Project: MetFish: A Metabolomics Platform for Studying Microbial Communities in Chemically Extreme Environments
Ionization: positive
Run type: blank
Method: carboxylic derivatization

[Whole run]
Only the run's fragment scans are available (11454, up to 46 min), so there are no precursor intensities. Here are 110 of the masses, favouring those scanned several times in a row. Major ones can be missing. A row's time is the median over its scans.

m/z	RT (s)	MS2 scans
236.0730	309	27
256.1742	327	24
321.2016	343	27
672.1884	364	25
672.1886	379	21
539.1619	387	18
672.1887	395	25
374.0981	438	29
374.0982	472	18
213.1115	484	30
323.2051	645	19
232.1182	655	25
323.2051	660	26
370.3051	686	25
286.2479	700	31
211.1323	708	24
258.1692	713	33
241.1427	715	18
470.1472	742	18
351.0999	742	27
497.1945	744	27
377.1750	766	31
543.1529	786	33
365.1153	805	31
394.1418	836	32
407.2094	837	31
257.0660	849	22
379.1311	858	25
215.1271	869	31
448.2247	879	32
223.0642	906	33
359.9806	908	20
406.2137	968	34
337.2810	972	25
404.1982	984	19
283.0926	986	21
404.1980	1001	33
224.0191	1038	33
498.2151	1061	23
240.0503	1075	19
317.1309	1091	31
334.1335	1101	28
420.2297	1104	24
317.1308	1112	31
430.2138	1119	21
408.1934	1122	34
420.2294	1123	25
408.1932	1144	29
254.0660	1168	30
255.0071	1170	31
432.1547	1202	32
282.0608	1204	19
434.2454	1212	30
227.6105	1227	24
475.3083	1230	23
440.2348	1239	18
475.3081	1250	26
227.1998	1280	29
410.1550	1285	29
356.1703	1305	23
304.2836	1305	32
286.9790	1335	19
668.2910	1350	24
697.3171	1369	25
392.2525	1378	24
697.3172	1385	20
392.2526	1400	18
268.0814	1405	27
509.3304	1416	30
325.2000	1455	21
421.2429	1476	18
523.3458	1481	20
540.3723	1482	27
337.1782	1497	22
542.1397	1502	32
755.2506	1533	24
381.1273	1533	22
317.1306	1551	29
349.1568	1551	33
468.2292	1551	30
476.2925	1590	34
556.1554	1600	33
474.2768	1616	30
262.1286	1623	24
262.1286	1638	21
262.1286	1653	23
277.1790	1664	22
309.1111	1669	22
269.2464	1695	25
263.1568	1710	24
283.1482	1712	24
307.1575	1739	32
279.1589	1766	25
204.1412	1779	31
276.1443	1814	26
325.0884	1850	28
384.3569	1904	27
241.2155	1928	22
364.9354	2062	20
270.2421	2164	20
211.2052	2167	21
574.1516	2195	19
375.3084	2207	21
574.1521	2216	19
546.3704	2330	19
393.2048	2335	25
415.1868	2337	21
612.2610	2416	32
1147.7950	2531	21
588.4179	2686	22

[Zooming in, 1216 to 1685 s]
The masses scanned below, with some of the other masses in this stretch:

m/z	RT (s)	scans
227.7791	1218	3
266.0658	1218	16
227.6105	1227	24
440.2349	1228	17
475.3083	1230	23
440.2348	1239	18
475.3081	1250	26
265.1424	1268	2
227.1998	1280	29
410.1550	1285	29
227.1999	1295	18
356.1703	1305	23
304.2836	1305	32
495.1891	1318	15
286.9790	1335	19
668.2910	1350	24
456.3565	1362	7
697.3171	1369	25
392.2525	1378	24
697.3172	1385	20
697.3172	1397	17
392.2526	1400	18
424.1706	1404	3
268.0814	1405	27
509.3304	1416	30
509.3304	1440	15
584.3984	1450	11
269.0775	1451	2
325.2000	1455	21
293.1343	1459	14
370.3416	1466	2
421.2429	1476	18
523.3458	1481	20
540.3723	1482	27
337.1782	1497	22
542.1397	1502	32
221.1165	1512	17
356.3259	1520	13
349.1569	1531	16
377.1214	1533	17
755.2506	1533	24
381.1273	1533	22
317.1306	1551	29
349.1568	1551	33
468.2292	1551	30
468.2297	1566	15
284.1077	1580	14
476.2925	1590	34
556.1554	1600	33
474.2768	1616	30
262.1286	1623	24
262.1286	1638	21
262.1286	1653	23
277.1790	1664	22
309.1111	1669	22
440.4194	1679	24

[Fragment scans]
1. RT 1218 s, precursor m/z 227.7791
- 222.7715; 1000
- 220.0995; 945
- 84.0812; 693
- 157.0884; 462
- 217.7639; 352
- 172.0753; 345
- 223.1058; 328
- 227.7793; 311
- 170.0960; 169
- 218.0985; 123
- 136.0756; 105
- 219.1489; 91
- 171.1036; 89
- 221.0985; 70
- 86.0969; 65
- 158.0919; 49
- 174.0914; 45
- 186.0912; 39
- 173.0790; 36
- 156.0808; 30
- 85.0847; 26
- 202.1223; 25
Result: No formula scored well. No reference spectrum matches.

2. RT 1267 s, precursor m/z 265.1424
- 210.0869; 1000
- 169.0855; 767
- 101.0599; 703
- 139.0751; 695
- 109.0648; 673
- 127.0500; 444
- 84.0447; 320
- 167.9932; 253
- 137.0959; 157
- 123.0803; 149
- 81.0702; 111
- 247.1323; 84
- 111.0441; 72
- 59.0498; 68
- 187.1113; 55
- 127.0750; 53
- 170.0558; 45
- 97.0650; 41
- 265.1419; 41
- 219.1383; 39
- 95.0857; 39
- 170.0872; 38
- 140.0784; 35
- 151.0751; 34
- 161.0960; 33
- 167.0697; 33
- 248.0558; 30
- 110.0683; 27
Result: C15H21O4+; most likely C15H20O4 as [M+H]+. No structure assigned. Confidence 0.98.
Possible structures for C15H20O4 [M+H]+ (probability):
- CC1=CC(=O)C2C(C1)OC1(C=CC(C)(C)O1)C2(C)O (5%)
- 4-methoxy-3,5-dimethyl-5-(3-oxoocta-4,6-dienyl)furan-2-one, CC=CC=CC(=O)CCC1(C)OC(=O)C(C)=C1OC (4%)
- CC1=CC(=O)OC(C23OC2(C)CC(=O)CC3(C)C)C1 (3%)
- not listed (88%)
Peak assignments:
- 59.0498 C3H7O+
- 81.0702 C6H9+ loss of C9H12O4
- 97.0650 C6H9O+ loss of C9H12O3
- 101.0599 C5H9O2+ loss of C10H12O2
- 109.0648 C7H9O+ loss of C8H12O3
- 111.0441 C6H7O2+ loss of C9H14O2
- 123.0803 C8H11O+ loss of C7H10O3
- 127.0750 C7H11O2+ loss of C8H10O2
- 137.0959 C9H13O+ loss of C6H8O3
- 139.0751 C8H11O2+ loss of C7H10O2
- 169.0855 C9H13O3+ loss of C6H8O
- 187.1113 C13H15O+ loss of C2H6O3
- 247.1323 C15H19O3+ loss of H2O
- 265.1419 C15H21O4+ (precursor)

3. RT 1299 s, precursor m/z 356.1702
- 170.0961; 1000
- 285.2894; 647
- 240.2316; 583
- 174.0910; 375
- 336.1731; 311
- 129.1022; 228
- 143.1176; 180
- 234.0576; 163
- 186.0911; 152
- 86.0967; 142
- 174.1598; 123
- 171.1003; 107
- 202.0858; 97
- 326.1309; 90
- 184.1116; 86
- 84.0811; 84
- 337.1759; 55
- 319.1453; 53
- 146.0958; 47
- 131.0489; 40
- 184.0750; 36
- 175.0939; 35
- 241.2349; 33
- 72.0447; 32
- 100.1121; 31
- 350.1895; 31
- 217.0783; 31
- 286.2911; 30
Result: Fragments with one fitting formula: 174.1598 C8H20N3O+, 143.1176 C7H15N2O+, 129.1022 C6H13N2O+, 86.0967 C5H12N+, 84.0811 C5H10N+. No formula scored well. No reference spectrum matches.

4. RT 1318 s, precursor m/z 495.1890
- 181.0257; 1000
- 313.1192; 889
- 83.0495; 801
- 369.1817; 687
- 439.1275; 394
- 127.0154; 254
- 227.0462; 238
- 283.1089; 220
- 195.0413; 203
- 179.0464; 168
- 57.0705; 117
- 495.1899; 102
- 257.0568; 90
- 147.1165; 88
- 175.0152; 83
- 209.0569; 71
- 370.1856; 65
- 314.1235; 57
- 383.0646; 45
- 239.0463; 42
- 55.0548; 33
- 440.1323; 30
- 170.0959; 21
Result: Losses from the precursor: C4H8 to 439.1275. Fragments with one fitting formula: 147.1165 C11H15+, 83.0495 C5H7O+. No formula scored well. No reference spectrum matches.

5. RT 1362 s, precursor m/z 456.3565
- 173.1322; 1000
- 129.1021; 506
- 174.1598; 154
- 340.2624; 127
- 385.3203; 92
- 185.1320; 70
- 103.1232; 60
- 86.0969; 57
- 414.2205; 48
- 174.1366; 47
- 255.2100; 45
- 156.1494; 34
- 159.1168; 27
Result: Level 4: C28H45N3O2 | [M+H]+.
Peak assignments:
- 86.0969 C5H12N+
- 103.1232 C5H15N2+
- 129.1021 C6H13N2O+
- 173.1322 C13H17+
- 174.1598 C8H20N3O+
- 185.1320 C14H17+
- 255.2100 C19H27+
- 340.2624 C23H34NO+ loss of C5H12N2O
- 385.3203 C25H41N2O+ loss of C3H5NO

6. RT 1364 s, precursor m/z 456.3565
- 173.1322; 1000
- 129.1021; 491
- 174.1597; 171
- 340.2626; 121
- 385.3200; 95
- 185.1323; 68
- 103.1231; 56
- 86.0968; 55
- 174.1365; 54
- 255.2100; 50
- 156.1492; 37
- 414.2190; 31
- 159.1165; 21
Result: Formula only (level 4): C28H45N3O2, [M+H]+.
Peak assignments:
- 86.0968 C5H12N+
- 103.1231 C5H15N2+
- 129.1021 C6H13N2O+
- 173.1322 C13H17+
- 174.1597 C8H20N3O+
- 185.1323 C14H17+
- 255.2100 C19H27+
- 340.2626 C23H34NO+ loss of C5H12N2O
- 385.3200 C25H41N2O+ loss of C3H5NO

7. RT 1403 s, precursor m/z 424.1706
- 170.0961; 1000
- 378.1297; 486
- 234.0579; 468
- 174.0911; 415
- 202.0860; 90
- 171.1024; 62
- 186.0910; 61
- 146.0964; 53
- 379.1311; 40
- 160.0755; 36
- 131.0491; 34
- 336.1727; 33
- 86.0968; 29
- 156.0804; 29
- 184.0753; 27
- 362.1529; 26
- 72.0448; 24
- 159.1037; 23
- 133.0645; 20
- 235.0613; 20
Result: C20H30N3O3S2+; most likely C20H29N3O3S2 as [M+H]+. No structure assigned. Confidence 0.82.
Possible structures for C20H29N3O3S2 [M+H]+ (probability):
- CN(C)c1cccc2c(S(=O)(=O)NCCCCCNC(=O)CCS)cccc12 (14%)
- CCOC(=S)NCCCCCNS(=O)(=O)c1cccc2c(N(C)C)cccc12 (in silico) (7%)
- not listed (79%)
Peak assignments:
- 146.0964 C10H12N+
- 170.0961 C12H12N+
- 174.0911 C11H12NO+
- 186.0910 C12H12NO+
- 202.0860 C12H12NO2+
- 234.0579 C12H12NO2S+ loss of C8H18N2OS
- 378.1297 C18H24N3O2S2+ loss of C2H6O

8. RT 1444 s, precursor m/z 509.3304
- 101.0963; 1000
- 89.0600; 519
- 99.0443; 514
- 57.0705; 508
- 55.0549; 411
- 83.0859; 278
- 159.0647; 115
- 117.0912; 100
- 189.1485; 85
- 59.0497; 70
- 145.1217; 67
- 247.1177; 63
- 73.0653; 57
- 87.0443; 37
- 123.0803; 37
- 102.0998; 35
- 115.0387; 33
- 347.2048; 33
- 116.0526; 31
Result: [M+H]+ of C25H48O10; a weak lead is bis[2-[2-(2-butoxyethoxy)ethoxy]ethyl] pentanedioate, CCCCOCCOCCOCCOC(=O)CCCC(=O)OCCOCCOCCOCCCC or something close to it. Confidence 0.52.
Possible structures for C25H48O10 [M+H]+ (probability):
- bis[2-[2-(2-butoxyethoxy)ethoxy]ethyl] pentanedioate, CCCCOCCOCCOCCOC(=O)CCCC(=O)OCCOCCOCCOCCCC (38%)
- CCCCOCCOCCOCCOC(=O)CC(C)C(=O)OCCOCCOCCOCCCC (in silico) (3%)
- not listed (59%)
Peak assignments:
- 55.0549 C4H7+
- 57.0705 C4H9+
- 59.0497 C3H7O+
- 73.0653 C4H9O+
- 83.0859 C6H11+
- 89.0600 C4H9O2+
- 99.0443 C5H7O2+
- 101.0963 C6H13O+
- 117.0912 C6H13O2+
- 145.1217 C8H17O2+
- 159.0647 C7H11O4+
- 189.1485 C10H21O3+
- 247.1177 C11H19O6+

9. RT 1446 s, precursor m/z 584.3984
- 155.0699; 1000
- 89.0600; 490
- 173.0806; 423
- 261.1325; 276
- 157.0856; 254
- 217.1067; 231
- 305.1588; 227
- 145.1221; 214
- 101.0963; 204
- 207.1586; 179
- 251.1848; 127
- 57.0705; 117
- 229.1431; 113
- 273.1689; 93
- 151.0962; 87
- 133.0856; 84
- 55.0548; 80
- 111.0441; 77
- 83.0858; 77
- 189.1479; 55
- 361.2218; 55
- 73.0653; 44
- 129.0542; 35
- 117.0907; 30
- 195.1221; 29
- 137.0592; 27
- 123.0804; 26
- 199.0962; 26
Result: C28H58NO11+; most likely C28H54O11 as [M+NH4]+. No structure assigned. Confidence 0.99.
Possible structures for C28H54O11 [M+NH4]+ (probability):
- CCCCOCCOCCOCCOCCOC(=O)CCCCC(=O)OCCOCCOCCOCCCC (in silico) (17%)
- not listed (83%)
Peak assignments:
- 55.0548 C4H7+
- 57.0705 C4H9+
- 73.0653 C4H9O+
- 83.0858 C6H11+
- 89.0600 C4H9O2+
- 101.0963 C6H13O+
- 111.0441 C6H7O2+
- 133.0856 C6H13O3+
- 145.1221 C8H17O2+
- 151.0962 C6H15O4+
- 155.0699 C8H11O3+
- 157.0856 C8H13O3+
- 173.0806 C8H13O4+
- 189.1479 C10H21O3+
- 207.1586 C10H23O4+
- 217.1067 C10H17O5+
- 229.1431 C12H21O4+
- 251.1848 C12H27O5+
- 261.1325 C12H21O6+
- 273.1689 C14H25O5+
- 305.1588 C14H25O7+

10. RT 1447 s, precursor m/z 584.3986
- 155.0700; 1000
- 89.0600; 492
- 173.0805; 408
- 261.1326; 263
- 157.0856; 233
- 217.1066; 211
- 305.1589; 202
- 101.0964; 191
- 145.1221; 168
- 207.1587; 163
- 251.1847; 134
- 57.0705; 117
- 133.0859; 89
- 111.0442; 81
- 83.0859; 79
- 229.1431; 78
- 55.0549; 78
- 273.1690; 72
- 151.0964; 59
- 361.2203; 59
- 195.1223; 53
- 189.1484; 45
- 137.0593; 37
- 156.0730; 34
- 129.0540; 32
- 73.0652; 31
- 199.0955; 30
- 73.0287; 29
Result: C28H58NO11+; most likely C28H54O11 as [M+NH4]+. No structure assigned. Confidence 0.99.
Possible structures for C28H54O11 [M+NH4]+ (probability):
- CCCCOCCOCCOCCOCCOC(=O)CCCCC(=O)OCCOCCOCCOCCCC (in silico) (17%)
- not listed (83%)
Peak assignments:
- 55.0549 C4H7+
- 57.0705 C4H9+
- 83.0859 C6H11+
- 89.0600 C4H9O2+
- 101.0964 C6H13O+
- 111.0442 C6H7O2+
- 133.0859 C6H13O3+
- 145.1221 C8H17O2+
- 151.0964 C6H15O4+
- 155.0700 C8H11O3+
- 157.0856 C8H13O3+
- 173.0805 C8H13O4+
- 189.1484 C10H21O3+
- 195.1223 C8H19O5+
- 207.1587 C10H23O4+
- 217.1066 C10H17O5+
- 229.1431 C12H21O4+
- 251.1847 C12H27O5+
- 261.1326 C12H21O6+
- 273.1690 C14H25O5+
- 305.1589 C14H25O7+

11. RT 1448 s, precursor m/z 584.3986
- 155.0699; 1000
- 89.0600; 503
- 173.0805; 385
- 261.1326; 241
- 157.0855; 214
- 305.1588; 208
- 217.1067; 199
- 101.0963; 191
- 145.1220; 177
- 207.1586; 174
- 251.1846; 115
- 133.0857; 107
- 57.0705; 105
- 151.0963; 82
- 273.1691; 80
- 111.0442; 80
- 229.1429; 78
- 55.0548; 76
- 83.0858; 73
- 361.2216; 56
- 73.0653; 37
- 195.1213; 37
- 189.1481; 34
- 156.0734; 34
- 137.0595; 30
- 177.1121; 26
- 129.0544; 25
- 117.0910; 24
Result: C28H58NO11+; most likely C28H54O11 as [M+NH4]+. No structure assigned. Confidence 0.99.
Possible structures for C28H54O11 [M+NH4]+ (probability):
- CCCCOCCOCCOCCOCCOC(=O)CCCCC(=O)OCCOCCOCCOCCCC (in silico) (17%)
- not listed (83%)
Peak assignments:
- 55.0548 C4H7+
- 57.0705 C4H9+
- 83.0858 C6H11+
- 89.0600 C4H9O2+
- 101.0963 C6H13O+
- 111.0442 C6H7O2+
- 133.0857 C6H13O3+
- 145.1220 C8H17O2+
- 151.0963 C6H15O4+
- 155.0699 C8H11O3+
- 157.0855 C8H13O3+
- 173.0805 C8H13O4+
- 207.1586 C10H23O4+
- 217.1067 C10H17O5+
- 229.1429 C12H21O4+
- 251.1846 C12H27O5+
- 261.1326 C12H21O6+
- 273.1691 C14H25O5+
- 305.1588 C14H25O7+

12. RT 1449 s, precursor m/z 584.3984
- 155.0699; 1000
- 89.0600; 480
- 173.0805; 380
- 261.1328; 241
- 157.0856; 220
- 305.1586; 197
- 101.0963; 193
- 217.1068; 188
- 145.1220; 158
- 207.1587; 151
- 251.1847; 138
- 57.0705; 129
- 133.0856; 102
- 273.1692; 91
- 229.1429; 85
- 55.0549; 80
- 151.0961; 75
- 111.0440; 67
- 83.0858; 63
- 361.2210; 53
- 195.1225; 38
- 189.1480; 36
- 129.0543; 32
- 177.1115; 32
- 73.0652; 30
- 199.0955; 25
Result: C28H58NO11+; most likely C28H54O11 as [M+NH4]+. No structure assigned. Confidence 0.99.
Possible structures for C28H54O11 [M+NH4]+ (probability):
- CCCCOCCOCCOCCOCCOC(=O)CCCCC(=O)OCCOCCOCCOCCCC (in silico) (17%)
- not listed (83%)
Peak assignments:
- 55.0549 C4H7+
- 57.0705 C4H9+
- 83.0858 C6H11+
- 89.0600 C4H9O2+
- 101.0963 C6H13O+
- 111.0440 C6H7O2+
- 133.0856 C6H13O3+
- 145.1220 C8H17O2+
- 151.0961 C6H15O4+
- 155.0699 C8H11O3+
- 157.0856 C8H13O3+
- 173.0805 C8H13O4+
- 207.1587 C10H23O4+
- 217.1068 C10H17O5+
- 229.1429 C12H21O4+
- 251.1847 C12H27O5+
- 261.1328 C12H21O6+
- 273.1692 C14H25O5+
- 305.1586 C14H25O7+

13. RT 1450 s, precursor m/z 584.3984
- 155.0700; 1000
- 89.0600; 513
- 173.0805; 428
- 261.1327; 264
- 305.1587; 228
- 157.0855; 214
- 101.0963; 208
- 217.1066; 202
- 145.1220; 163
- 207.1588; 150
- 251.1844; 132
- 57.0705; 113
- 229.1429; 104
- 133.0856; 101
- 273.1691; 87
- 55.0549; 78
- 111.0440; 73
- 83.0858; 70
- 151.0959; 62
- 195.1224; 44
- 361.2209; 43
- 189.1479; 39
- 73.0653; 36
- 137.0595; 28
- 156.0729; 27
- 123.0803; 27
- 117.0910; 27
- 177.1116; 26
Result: C28H58NO11+; most likely C28H54O11 as [M+NH4]+. No structure assigned. Confidence 0.99.
Possible structures for C28H54O11 [M+NH4]+ (probability):
- CCCCOCCOCCOCCOCCOC(=O)CCCCC(=O)OCCOCCOCCOCCCC (in silico) (17%)
- not listed (83%)
Peak assignments:
- 55.0549 C4H7+
- 57.0705 C4H9+
- 83.0858 C6H11+
- 89.0600 C4H9O2+
- 101.0963 C6H13O+
- 111.0440 C6H7O2+
- 133.0856 C6H13O3+
- 145.1220 C8H17O2+
- 151.0959 C6H15O4+
- 155.0700 C8H11O3+
- 157.0855 C8H13O3+
- 173.0805 C8H13O4+
- 195.1224 C8H19O5+
- 207.1588 C10H23O4+
- 217.1066 C10H17O5+
- 229.1429 C12H21O4+
- 251.1844 C12H27O5+
- 261.1327 C12H21O6+
- 273.1691 C14H25O5+
- 305.1587 C14H25O7+

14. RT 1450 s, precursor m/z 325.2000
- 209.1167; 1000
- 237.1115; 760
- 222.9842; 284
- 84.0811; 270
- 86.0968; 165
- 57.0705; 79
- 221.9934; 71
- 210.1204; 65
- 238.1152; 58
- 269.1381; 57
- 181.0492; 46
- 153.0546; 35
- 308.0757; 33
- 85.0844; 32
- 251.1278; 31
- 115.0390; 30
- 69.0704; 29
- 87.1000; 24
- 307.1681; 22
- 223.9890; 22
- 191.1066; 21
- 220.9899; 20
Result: Level 4: C19H28NNaO2+.
Peak assignments:
- 57.0705 C4H9+
- 84.0811 C5H10N+
- 86.0968 C5H12N+
- 209.1167 C13H16NNa+•
- 237.1115 C14H16NNaO+•

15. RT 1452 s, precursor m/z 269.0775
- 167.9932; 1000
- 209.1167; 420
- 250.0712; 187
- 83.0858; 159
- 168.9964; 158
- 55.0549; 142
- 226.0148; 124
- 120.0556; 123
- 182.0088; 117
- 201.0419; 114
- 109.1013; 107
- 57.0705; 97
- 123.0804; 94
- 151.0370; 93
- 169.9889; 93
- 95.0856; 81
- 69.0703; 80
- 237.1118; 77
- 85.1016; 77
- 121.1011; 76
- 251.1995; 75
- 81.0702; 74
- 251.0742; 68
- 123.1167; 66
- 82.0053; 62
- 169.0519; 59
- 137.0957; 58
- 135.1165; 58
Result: Likely calcium adduct ion: CaC7H19NO7+. Confidence 0.55.

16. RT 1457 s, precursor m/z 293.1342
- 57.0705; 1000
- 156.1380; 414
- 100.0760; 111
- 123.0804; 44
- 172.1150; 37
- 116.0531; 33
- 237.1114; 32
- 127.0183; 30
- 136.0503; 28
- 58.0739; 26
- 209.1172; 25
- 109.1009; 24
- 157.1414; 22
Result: Fragments with one fitting formula: 100.0760 C5H10NO+. No formula scored well. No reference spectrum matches.

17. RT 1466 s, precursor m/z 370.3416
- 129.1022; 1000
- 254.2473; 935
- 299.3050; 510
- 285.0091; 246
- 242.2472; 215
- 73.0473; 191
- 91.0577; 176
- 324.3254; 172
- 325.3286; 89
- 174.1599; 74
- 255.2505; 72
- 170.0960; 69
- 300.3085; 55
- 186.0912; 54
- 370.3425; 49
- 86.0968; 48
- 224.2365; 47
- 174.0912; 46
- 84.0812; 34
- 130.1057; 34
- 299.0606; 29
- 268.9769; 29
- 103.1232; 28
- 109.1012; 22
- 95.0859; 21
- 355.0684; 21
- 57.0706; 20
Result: Fragments with one fitting formula: 174.1599 C8H20N3O+, 170.0960 C12H12N+, 129.1022 C6H13N2O+. Formula candidates: C21H44N3O2+, score 0.35. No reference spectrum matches.

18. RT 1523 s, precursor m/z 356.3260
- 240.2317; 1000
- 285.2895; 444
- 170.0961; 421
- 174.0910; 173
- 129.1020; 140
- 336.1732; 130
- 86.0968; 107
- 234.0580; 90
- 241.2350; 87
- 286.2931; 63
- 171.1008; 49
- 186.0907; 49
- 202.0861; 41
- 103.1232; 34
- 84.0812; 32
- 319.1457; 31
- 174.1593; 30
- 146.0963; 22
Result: Ion formula probably C20H42N3O2+. Confidence 0.52.
Peak assignments:
- 86.0968 C5H12N+
- 129.1020 C6H13N2O+
- 240.2317 C15H30NO+ loss of C5H12N2O
- 285.2895 C17H37N2O+ loss of C3H5NO

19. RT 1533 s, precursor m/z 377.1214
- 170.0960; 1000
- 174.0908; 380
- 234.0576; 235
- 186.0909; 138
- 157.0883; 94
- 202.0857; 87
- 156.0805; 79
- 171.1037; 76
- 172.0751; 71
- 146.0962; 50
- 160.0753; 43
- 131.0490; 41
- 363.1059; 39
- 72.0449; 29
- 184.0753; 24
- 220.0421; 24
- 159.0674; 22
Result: Fragments with one fitting formula: 170.0960 C12H12N+, 156.0805 C11H10N+. No formula scored well. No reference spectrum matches.

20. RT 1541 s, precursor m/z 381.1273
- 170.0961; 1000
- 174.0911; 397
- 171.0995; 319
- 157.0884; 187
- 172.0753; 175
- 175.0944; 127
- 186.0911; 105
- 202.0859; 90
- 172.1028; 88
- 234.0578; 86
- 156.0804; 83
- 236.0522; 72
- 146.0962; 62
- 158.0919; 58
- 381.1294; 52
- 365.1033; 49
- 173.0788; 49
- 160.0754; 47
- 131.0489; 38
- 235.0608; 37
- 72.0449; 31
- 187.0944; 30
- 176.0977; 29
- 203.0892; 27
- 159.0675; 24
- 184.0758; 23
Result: Fragments with one fitting formula: 170.0961 C12H12N+, 156.0804 C11H10N+, 146.0962 C10H12N+. No formula scored well. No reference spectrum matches.

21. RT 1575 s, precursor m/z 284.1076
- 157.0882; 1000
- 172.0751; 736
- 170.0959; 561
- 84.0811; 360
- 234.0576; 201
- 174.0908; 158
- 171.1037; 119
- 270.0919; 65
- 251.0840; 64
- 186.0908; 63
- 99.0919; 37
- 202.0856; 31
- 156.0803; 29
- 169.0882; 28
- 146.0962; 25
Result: Fragments with one fitting formula: 84.0811 C5H10N+. Often a marker: 84.0811 (lysine or pipecolate immonium); isomers are possible. No formula scored well. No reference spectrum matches.

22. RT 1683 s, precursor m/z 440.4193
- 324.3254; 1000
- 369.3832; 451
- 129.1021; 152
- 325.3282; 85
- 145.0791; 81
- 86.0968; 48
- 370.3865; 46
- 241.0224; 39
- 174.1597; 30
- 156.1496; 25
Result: Formula candidates: C26H54N3O2+, score 0.80. Top candidate: [M+H]+ of C26H53N3O2. Assuming C26H54N3O2+: assigned product ions: 369.3832 C23H49N2O+, 324.3254 C21H42NO+, 129.1021 C6H13N2O+, 86.0968 C5H12N+. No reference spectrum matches.

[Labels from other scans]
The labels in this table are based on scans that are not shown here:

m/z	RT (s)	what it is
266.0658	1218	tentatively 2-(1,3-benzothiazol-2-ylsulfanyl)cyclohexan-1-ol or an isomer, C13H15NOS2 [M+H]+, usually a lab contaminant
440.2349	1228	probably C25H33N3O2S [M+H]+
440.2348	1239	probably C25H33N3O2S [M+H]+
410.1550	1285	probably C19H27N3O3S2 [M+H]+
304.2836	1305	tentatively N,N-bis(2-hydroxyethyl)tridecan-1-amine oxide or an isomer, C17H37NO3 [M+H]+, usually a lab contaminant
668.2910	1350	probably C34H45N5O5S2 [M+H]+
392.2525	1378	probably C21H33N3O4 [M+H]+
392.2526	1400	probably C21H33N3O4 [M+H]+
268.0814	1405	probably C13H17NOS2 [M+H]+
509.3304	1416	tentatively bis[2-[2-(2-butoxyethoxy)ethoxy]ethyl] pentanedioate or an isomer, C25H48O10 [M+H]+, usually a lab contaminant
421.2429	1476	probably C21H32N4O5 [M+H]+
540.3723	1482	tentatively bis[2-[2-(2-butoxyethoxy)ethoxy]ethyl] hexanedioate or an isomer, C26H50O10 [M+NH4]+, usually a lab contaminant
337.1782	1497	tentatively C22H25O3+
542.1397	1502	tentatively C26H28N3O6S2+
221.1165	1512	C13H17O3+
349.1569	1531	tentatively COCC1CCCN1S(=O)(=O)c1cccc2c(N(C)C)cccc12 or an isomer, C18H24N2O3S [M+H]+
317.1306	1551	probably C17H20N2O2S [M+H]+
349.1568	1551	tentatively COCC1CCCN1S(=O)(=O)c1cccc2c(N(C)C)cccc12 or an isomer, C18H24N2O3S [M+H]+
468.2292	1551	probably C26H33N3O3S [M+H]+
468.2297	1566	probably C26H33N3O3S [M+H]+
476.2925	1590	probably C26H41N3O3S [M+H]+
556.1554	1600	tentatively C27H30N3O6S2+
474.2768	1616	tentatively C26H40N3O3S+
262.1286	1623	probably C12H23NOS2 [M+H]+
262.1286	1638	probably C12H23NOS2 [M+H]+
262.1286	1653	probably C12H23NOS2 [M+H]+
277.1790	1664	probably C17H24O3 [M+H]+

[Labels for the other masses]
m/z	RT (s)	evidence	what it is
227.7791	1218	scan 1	no label
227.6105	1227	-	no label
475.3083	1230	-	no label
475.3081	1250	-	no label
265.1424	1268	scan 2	probably C15H20O4 [M+H]+
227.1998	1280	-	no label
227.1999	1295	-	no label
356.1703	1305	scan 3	no label
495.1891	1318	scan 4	no label
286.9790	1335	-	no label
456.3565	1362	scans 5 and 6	probably C28H45N3O2 [M+H]+
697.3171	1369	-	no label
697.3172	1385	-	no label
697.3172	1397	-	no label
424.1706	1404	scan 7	probably C20H29N3O3S2 [M+H]+
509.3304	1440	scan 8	tentatively bis[2-[2-(2-butoxyethoxy)ethoxy]ethyl] pentanedioate or an isomer, C25H48O10 [M+H]+, usually a lab contaminant
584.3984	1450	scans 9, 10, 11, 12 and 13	probably C28H54O11 [M+NH4]+
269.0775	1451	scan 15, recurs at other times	probably a calcium adduct ion (perhaps background, or a peak's tail)
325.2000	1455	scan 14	C19H28NNaO2+
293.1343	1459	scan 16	no label
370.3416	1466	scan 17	no label
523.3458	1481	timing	probably [M+H]+ of the molecule that gives 540.3723 (C26H50O10), usually a lab contaminant
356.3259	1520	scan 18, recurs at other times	tentatively C20H42N3O2+ (perhaps background, or a peak's tail)
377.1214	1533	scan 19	no label
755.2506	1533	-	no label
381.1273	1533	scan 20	no label
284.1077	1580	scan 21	no label
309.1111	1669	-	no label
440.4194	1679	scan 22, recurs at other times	no label (perhaps background, or a peak's tail)

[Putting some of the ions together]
- At 1482 s, 2 masses probably come from one molecule, tentatively bis[2-[2-(2-butoxyethoxy)ethoxy]ethyl] hexanedioate or an isomer (C26H50O10), usually a lab contaminant: 540.3723 [M+NH4]+ and 523.3458 [M+H]+.